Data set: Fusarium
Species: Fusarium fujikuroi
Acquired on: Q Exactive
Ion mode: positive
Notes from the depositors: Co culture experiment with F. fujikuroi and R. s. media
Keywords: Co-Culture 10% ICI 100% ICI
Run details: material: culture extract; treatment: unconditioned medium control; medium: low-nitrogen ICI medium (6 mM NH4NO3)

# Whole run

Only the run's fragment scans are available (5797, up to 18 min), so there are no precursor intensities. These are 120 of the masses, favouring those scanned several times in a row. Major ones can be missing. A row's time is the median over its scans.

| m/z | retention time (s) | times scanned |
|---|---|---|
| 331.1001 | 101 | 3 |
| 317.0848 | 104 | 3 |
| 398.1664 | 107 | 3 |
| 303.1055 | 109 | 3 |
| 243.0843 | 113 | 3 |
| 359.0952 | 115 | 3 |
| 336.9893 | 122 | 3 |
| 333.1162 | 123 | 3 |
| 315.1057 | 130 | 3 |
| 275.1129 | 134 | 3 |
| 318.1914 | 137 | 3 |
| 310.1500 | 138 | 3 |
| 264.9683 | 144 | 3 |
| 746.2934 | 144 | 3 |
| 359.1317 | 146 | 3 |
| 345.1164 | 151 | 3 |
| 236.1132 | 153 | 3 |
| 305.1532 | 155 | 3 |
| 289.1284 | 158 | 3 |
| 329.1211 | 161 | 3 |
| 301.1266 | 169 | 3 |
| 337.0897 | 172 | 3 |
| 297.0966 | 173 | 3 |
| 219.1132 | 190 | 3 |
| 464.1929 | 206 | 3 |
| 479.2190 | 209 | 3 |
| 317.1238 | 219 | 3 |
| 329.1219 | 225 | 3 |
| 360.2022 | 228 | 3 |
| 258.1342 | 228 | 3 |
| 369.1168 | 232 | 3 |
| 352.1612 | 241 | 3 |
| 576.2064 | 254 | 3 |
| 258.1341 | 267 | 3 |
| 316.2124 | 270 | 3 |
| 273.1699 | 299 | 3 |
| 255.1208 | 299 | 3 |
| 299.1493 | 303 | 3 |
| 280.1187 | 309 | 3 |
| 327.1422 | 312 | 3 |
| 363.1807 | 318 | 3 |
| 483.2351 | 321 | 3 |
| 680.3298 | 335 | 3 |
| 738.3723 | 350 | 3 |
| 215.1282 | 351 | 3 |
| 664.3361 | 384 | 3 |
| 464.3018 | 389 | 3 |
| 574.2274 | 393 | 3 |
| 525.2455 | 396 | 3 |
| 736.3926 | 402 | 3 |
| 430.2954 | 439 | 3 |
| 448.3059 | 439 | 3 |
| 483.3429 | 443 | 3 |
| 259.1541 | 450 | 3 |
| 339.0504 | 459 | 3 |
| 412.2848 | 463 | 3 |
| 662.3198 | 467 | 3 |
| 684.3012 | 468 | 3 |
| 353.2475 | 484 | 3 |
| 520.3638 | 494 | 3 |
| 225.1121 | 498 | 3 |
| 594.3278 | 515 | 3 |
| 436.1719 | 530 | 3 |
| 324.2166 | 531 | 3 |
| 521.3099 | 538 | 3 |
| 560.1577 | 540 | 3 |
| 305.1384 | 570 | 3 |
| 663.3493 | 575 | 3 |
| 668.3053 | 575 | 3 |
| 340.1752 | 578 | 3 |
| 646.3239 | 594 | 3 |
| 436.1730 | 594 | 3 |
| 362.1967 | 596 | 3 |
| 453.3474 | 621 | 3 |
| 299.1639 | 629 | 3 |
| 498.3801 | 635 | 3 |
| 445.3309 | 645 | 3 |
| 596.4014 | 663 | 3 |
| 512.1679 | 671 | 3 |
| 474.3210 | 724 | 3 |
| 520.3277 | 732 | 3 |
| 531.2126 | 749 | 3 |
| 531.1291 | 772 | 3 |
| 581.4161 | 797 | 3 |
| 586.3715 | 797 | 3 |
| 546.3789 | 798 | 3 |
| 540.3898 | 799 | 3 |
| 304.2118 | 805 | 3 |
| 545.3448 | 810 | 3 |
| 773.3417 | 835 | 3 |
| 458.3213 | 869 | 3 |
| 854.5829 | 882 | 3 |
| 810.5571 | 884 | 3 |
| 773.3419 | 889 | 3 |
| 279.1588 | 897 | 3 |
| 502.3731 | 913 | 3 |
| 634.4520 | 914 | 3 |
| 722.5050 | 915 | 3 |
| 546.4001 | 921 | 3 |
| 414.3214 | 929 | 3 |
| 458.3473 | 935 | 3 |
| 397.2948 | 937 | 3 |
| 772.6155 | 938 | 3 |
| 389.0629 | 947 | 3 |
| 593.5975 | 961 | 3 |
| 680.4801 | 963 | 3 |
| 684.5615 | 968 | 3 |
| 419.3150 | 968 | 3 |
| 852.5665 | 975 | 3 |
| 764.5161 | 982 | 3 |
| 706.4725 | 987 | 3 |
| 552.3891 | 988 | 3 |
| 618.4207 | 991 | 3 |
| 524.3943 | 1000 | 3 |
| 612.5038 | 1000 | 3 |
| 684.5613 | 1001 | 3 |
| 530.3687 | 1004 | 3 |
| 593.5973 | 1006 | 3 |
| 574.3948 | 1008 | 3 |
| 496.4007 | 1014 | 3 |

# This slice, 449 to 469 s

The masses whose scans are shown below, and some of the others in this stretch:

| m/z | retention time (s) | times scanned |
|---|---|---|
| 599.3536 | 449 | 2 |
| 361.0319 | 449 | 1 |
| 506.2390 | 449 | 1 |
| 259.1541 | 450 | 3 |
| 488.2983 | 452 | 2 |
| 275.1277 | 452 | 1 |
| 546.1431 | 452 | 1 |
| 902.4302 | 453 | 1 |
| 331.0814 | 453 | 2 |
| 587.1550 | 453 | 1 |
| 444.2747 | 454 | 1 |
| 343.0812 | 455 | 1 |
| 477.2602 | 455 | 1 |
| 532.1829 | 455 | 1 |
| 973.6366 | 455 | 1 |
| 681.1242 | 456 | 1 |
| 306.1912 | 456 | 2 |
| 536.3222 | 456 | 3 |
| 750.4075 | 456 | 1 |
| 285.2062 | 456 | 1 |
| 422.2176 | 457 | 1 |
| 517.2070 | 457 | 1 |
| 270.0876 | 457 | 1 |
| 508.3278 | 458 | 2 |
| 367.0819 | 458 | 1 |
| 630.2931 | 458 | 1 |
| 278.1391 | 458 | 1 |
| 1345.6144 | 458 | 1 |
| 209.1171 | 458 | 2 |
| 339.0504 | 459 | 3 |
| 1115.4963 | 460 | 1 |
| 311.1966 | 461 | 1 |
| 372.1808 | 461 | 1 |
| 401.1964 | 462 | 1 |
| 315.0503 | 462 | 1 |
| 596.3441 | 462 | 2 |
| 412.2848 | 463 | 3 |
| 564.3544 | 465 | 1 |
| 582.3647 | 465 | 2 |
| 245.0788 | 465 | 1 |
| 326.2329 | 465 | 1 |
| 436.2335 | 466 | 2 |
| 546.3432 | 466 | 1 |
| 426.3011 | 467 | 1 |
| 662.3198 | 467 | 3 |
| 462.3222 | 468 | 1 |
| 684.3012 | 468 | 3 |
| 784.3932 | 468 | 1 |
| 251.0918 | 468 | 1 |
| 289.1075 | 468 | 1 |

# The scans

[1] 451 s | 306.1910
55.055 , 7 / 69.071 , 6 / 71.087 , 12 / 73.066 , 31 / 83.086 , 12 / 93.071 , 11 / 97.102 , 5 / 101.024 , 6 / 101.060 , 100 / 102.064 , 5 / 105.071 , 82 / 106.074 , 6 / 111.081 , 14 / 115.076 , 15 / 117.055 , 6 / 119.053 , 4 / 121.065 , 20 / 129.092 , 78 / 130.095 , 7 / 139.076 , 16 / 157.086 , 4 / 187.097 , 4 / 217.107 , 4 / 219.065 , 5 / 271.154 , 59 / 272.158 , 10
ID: Ion C14H28NO6+, likely [M+NH4]+ of C14H24O6; structure open.
Fragment ions: 55.055: C4H7+ | 69.071: C5H9+ | 71.087: C5H11+ | 73.066: C4H9O+ | 83.086: C6H11+ | 93.071: C7H9+ | 97.102: C7H13+ | 101.024: C4H5O3+ | 101.060: C5H9O2+ | 105.071: C8H9+ | 111.081: C7H11O+ (C7H17NO5 lost) | 115.076: C6H11O2+ (C8H17NO4 lost) | 117.055: C5H9O3+ (C9H19NO3 lost) | 121.065: C8H9O+ | 129.092: C7H13O2+ (C7H15NO4 lost) | 139.076: C8H11O2+ | 157.086: C8H13O3+ (C6H15NO3 lost) | 187.097: C9H15O4+ (C5H13NO2 lost) | 217.107: C10H17O5+ (C4H11NO lost) | 271.154: C14H23O5+ (H2O + NH3 lost)

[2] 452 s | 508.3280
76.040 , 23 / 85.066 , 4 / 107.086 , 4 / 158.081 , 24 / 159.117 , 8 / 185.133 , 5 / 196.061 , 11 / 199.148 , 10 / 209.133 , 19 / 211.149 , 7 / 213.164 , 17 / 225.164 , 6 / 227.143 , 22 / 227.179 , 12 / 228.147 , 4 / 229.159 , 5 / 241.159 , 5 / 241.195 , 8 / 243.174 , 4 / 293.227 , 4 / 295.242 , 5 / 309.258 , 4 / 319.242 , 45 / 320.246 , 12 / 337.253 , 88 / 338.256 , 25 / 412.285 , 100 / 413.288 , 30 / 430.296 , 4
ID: Ion C28H46NO7+, likely [M+H]+ of C28H45NO7; structure open. Likely class: Steroids and steroid derivatives.
Fragment ions: 76.040: C2H6NO2+ | 85.066: C5H9O+ | 107.086: C8H11+ | 158.081: C7H12NO3+ | 159.117: C12H15+ | 185.133: C14H17+ | 196.061: C9H10NO4+ | 199.148: C15H19+ | 209.133: C16H17+ | 211.149: C16H19+ | 213.164: C16H21+ | 225.164: C17H21+ | 227.143: C16H19O+ | 227.179: C17H23+ | 229.159: C16H21O+ | 241.159: C17H21O+ | 241.195: C18H25+ | 243.174: C17H23O+ | 295.242: C22H31+ | 309.258: C23H33+ (C5H13NO7 lost) | 412.285: C26H38NO3+ | 430.296: C26H40NO4+ (C2H6O3 lost)

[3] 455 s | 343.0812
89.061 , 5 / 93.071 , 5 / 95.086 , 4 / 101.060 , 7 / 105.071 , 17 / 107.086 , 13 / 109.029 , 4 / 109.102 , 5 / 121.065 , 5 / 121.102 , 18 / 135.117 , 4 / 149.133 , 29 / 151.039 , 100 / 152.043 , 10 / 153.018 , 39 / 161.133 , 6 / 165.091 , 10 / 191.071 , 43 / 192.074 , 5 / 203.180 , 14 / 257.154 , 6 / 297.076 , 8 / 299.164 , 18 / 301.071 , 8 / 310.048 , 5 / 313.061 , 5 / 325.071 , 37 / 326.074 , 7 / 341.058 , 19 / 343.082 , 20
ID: Ion C18H15O7+, likely [M+H]+ of C18H14O7; structure open.
Fragment ions: 93.071: C7H9+ | 105.071: C8H9+ | 109.029: C6H5O2+ | 121.065: C8H9O+ | 151.039: C8H7O3+ (C10H8O4 lost) | 153.018: C7H5O4+ (C11H10O3 lost) | 191.071: C11H11O3+ (C7H4O4 lost) | 297.076: C17H13O5+ (CH2O2 lost) | 301.071: C16H13O6+ (C2H2O lost) | 325.071: C18H13O6+ (H2O lost) | 343.082: C18H15O7+ precursor

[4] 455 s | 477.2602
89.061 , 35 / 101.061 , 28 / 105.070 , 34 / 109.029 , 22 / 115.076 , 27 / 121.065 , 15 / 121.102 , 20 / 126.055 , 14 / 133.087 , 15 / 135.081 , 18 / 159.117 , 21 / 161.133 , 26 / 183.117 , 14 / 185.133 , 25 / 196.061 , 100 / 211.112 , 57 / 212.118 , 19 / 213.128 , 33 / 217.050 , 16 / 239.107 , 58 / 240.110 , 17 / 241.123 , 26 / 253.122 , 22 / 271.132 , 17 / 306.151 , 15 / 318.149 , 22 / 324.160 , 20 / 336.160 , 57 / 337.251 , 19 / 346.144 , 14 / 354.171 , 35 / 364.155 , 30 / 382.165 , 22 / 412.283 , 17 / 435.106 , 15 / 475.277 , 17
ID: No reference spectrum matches. No confident formula. Small ions: 161.133 C12H17+, 159.117 C12H15+, 133.087 C6H13O3+, 121.102 C9H13+, 115.076 C6H11O2+, 109.029 C6H5O2+, 105.070 C8H9+, 101.061 C5H9O2+, 89.061 C4H9O2+.

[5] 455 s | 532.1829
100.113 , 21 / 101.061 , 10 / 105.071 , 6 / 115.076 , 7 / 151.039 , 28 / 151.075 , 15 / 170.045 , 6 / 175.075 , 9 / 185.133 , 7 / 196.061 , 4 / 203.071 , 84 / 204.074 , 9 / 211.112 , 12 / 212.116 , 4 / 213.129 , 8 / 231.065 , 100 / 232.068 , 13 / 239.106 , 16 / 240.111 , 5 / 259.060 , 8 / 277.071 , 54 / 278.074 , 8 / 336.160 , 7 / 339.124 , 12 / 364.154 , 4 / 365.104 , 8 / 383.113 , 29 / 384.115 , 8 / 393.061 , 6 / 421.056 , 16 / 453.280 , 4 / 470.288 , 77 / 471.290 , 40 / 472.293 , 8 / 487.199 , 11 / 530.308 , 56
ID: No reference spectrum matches. No confident formula. Small ions: 115.076 C6H11O2+, 105.071 C8H9+, 101.061 C5H9O2+, 100.113 C6H14N+.

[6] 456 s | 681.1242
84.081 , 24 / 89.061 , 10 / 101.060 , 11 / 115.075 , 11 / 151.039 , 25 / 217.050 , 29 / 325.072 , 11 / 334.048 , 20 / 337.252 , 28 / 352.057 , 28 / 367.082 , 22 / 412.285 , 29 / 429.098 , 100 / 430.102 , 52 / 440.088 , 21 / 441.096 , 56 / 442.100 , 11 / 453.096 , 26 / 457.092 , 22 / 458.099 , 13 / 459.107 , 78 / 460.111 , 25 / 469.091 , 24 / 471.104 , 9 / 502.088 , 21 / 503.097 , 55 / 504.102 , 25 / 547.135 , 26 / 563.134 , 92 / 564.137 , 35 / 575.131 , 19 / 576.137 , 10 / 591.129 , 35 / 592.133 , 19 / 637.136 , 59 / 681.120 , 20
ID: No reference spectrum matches. No confident formula. Neutral losses: CO2 to 637.136. Small ions: 89.061 C4H9O2+, 84.081 C5H10N+.

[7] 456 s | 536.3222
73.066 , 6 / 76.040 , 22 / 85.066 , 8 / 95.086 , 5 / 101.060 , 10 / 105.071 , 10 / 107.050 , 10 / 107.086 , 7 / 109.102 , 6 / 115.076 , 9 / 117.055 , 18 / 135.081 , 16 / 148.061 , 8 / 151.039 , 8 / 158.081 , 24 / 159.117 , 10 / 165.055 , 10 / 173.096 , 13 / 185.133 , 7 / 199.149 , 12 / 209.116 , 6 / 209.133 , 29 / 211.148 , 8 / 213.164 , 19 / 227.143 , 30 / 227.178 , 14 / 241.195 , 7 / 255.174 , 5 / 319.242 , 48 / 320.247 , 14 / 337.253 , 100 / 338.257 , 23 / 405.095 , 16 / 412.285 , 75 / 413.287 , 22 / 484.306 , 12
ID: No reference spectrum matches. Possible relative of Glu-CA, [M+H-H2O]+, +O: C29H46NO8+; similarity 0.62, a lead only. No confident formula. Small ions: 159.117 C12H15+, 117.055 C5H9O3+, 109.102 C8H13+, 107.086 C8H11+, 107.050 C7H7O+, 105.071 C8H9+, 101.060 C5H9O2+, 95.086 C7H11+, 85.066 C5H9O+, 76.040 C2H6NO2+, 73.066 C4H9O+.

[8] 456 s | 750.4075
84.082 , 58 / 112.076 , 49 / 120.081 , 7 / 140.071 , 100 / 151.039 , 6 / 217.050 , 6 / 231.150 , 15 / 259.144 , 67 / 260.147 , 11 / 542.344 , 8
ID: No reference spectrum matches. No confident formula. Small ions: 120.081 C8H10N+, 112.076 C6H10NO+, 84.082 C5H10N+.

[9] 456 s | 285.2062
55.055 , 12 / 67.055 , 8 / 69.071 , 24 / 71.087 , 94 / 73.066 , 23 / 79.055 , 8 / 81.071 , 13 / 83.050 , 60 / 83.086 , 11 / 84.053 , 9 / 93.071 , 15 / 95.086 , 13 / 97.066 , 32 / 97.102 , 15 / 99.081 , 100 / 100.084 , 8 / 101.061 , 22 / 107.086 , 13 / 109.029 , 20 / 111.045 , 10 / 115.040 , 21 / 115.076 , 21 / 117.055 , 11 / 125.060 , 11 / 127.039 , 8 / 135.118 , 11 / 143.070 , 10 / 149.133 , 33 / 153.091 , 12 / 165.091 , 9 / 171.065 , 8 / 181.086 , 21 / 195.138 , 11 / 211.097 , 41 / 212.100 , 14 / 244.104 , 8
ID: The ion is C16H29O4+.
Fragment ions: 55.055: C4H7+ | 67.055: C5H7+ | 69.071: C5H9+ | 71.087: C5H11+ | 73.066: C4H9O+ | 79.055: C6H7+ | 81.071: C6H9+ | 83.050: C5H7O+ | 83.086: C6H11+ | 93.071: C7H9+ (C9H20O4 lost) | 95.086: C7H11+ (C9H18O4 lost) | 97.066: C6H9O+ (C10H20O3 lost) | 97.102: C7H13+ (C9H16O4 lost) | 99.081: C6H11O+ (C10H18O3 lost) | 101.061: C5H9O2+ (C11H20O2 lost) | 107.086: C8H11+ (C8H18O4 lost) | 109.029: C6H5O2+ | 111.045: C6H7O2+ (C10H22O2 lost) | 115.040: C5H7O3+ (C11H22O lost) | 115.076: C6H11O2+ (C10H18O2 lost) | 117.055: C5H9O3+ (C11H20O lost) | 125.060: C7H9O2+ (C9H20O2 lost) | 127.039: C6H7O3+ (C10H22O lost) | 135.118: C10H15+ (C6H14O4 lost) | 143.070: C7H11O3+ (C9H18O lost) | 149.133: C11H17+ (C5H12O4 lost) | 153.091: C9H13O2+ (C7H16O2 lost) | 171.065: C8H11O4+ (C8H18 lost) | 195.138: C12H19O2+ (C4H10O2 lost)

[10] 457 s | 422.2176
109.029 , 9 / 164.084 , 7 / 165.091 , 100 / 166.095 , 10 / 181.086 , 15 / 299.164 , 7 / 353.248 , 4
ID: Ion C22H32NO7+, likely [M+NH4]+ of C22H28O7; structure open.
Fragment ions: 109.029: C6H5O2+ | 165.091: C10H13O2+ | 181.086: C10H13O3+ | 299.164: C19H23O3+ (C3H9NO4 lost)

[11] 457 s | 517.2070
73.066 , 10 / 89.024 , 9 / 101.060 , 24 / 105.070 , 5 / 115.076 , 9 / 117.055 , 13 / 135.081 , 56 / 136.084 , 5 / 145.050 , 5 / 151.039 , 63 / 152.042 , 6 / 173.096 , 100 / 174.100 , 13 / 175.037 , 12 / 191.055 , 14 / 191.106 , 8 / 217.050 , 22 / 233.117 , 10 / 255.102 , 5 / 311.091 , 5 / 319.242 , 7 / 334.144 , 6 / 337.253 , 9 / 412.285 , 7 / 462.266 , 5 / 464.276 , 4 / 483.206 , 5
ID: Ion C27H33O10+, likely [M+H]+ of C27H32O10; structure open.
Fragment ions: 73.066: C4H9O+ | 89.024: C3H5O3+ | 101.060: C5H9O2+ | 105.070: C8H9+ | 115.076: C6H11O2+ | 117.055: C5H9O3+ | 135.081: C9H11O+ | 145.050: C6H9O4+ | 151.039: C8H7O3+ | 173.096: C12H13O+ | 191.055: C7H11O6+ | 191.106: C12H15O2+ | 217.050: C12H9O4+ | 233.117: C14H17O3+ | 255.102: C16H15O3+ | 311.091: C18H15O5+

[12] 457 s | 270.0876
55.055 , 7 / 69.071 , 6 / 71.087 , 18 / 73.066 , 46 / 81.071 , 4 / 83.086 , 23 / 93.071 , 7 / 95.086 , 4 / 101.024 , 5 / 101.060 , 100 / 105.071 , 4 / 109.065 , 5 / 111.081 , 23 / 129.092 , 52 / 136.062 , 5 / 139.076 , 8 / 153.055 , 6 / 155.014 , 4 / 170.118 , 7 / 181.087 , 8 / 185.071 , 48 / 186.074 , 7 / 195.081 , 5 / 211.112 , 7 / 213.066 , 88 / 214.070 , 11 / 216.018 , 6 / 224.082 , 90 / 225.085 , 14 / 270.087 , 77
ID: Ion C14H12N3O3+, likely [M+H]+ of C14H11N3O3; structure open.

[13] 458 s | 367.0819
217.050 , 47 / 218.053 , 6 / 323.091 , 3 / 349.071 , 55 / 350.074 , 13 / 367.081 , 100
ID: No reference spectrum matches. Candidate ion formulas, none certain: C20H15O7+, score 0.80; C12H21N2O7P2+, score 0.10. Top candidate: [M+H]+ of C20H14O7. Under C20H15O7+: fragment formulas: 349.071 C20H13O6+, 323.091 C19H15O5+, 217.050 C12H9O4+.

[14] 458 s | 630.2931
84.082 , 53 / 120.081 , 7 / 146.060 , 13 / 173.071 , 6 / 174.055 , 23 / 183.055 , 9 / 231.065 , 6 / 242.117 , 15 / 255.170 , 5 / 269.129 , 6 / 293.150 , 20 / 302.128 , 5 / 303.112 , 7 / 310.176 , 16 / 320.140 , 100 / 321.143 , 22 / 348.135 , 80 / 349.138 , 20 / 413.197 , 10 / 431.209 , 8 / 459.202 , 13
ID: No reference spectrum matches. No confident formula. Small ions: 120.081 C8H10N+, 84.082 C5H10N+.

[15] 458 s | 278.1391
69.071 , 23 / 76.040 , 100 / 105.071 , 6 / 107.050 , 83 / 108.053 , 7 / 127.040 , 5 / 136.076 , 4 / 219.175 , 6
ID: Tentatively CC(C)=CCOc1ccc(CC(=O)NCC(=O)O)cc1 (C15H19NO4, [M+H]+). Likely class: Carboxylic acids and derivatives.
Structure candidates for C15H19NO4 [M+H]+, most likely first: 0.57 CC(C)=CCOc1ccc(CC(=O)NCC(=O)O)cc1 | 0.43 not listed
Fragment ions: 69.071: C5H9+ | 76.040: C2H6NO2+ | 105.071: C8H9+ (C7H11NO4 lost) | 107.050: C7H7O+ (C8H13NO3 lost) | 127.040: C6H7O3+ (C9H13NO lost) | 136.076: C8H10NO+ (C7H10O3 lost)

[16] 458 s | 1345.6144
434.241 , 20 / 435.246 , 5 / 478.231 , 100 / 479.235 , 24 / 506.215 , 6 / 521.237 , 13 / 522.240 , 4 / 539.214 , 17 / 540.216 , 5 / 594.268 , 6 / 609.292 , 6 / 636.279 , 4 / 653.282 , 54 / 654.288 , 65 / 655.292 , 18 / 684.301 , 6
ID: Tentative composition C70H86N10NaO16+. Another ion of the same compound would help confirm this. Some main peaks are unassigned, so the spectrum may be mixed.

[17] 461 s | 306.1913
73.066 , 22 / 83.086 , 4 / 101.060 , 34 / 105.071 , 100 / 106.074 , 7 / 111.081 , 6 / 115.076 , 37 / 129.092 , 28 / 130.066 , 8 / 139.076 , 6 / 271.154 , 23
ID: Ion C14H28NO6+, likely [M+NH4]+ of C14H24O6; structure open.
Fragment ions: 73.066: C4H9O+ | 83.086: C6H11+ | 101.060: C5H9O2+ | 105.071: C8H9+ | 111.081: C7H11O+ (C7H17NO5 lost) | 115.076: C6H11O2+ (C8H17NO4 lost) | 129.092: C7H13O2+ (C7H15NO4 lost) | 139.076: C8H11O2+ | 271.154: C14H23O5+ (H2O + NH3 lost)

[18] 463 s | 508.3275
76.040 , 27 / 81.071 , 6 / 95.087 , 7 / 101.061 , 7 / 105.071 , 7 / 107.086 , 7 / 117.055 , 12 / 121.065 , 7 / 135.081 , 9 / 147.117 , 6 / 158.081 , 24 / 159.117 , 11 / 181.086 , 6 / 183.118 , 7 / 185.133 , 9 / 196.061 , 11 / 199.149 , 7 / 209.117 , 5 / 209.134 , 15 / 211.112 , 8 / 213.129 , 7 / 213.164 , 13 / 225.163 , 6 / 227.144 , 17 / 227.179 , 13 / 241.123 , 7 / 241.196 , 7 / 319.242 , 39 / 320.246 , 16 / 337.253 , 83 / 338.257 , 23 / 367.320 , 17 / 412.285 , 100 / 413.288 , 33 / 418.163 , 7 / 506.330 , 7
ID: Ion C28H46NO7+, likely [M+H]+ of C28H45NO7; structure open. Likely class: Steroids and steroid derivatives.
Fragment ions: 76.040: C2H6NO2+ | 81.071: C6H9+ | 95.087: C7H11+ | 101.061: C5H9O2+ | 105.071: C8H9+ | 107.086: C8H11+ | 117.055: C5H9O3+ | 121.065: C8H9O+ | 135.081: C9H11O+ | 147.117: C11H15+ | 158.081: C7H12NO3+ | 159.117: C12H15+ | 181.086: C10H13O3+ | 183.118: C14H15+ | 185.133: C14H17+ | 196.061: C9H10NO4+ | 199.149: C15H19+ | 209.117: C12H17O3+ | 209.134: C16H17+ | 211.112: C15H15O+ | 213.129: C15H17O+ | 213.164: C16H21+ | 225.163: C17H21+ | 227.144: C16H19O+ | 227.179: C17H23+ | 241.123: C16H17O2+ | 241.196: C18H25+ | 367.320: C23H43O3+ (C5H3NO4 lost) | 412.285: C26H38NO3+

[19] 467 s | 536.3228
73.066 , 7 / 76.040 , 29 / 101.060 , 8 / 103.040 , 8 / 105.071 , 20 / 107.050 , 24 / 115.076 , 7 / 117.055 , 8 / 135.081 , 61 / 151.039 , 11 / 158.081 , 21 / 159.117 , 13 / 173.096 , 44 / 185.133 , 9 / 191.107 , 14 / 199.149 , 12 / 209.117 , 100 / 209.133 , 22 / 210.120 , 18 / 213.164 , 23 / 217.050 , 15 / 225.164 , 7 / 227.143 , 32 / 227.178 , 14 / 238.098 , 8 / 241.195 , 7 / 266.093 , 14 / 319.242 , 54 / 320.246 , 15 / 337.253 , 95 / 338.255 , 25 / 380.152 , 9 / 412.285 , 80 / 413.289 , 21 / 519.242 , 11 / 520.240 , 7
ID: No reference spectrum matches. No confident formula. Small ions: 159.117 C12H15+, 117.055 C5H9O3+, 107.050 C7H7O+, 105.071 C8H9+, 103.040 C4H7O3+, 101.060 C5H9O2+, 76.040 C2H6NO2+, 73.066 C4H9O+.

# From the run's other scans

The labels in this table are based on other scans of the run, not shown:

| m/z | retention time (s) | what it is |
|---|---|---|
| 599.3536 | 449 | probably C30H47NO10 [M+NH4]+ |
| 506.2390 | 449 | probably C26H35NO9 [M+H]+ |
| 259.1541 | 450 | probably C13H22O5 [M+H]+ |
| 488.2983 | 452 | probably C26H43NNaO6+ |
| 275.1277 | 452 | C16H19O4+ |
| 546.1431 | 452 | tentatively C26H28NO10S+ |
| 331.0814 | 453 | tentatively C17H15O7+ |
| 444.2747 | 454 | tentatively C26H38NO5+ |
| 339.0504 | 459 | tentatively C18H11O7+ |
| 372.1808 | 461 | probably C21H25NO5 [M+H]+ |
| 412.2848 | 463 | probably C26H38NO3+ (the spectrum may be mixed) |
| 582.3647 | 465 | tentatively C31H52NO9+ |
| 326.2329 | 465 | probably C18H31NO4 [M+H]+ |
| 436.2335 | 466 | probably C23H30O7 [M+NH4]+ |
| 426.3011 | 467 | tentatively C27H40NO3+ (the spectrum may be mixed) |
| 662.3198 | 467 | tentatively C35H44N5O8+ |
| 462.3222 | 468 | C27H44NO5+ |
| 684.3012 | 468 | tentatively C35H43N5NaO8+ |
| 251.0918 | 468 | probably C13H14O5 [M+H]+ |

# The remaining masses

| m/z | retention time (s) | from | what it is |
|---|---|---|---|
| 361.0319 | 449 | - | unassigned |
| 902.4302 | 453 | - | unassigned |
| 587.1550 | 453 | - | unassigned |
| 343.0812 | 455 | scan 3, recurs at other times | probably C18H14O7 [M+H]+ (perhaps background, or a peak's tail) |
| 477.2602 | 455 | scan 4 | unassigned |
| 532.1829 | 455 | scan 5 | unassigned |
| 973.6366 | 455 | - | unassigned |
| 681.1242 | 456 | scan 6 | unassigned |
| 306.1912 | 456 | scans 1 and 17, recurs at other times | probably C14H24O6 [M+NH4]+ (perhaps background, or a peak's tail) |
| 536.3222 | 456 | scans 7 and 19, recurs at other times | unassigned (perhaps background, or a peak's tail) |
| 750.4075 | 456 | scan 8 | unassigned |
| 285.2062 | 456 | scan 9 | C16H29O4+ |
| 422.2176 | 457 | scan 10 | probably C22H28O7 [M+NH4]+ |
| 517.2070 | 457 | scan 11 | probably C27H32O10 [M+H]+ |
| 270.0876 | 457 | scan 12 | probably C14H11N3O3 [M+H]+ |
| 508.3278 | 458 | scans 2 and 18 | probably C28H45NO7 [M+H]+ |
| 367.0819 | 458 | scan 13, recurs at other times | unassigned (perhaps background, or a peak's tail) |
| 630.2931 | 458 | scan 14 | unassigned |
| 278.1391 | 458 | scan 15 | tentatively CC(C)=CCOc1ccc(CC(=O)NCC(=O)O)cc1, C15H19NO4 [M+H]+ |
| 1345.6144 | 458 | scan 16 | tentatively C70H86N10NaO16+ (the spectrum may be mixed) |
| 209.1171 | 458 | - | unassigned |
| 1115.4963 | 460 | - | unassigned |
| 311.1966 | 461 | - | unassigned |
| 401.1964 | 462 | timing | probably [M+H-H2O]+ of the molecule that gives 436.2335 (C23H30O7) |
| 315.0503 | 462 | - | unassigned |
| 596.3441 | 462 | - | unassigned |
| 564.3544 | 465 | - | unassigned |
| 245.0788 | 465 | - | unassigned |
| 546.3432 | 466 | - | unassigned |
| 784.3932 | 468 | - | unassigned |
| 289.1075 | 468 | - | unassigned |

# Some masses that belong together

- At 466 s, 2 masses probably come from one molecule, C23H30O7: 436.2335 [M+NH4]+ and 401.1964 [M+H-H2O]+.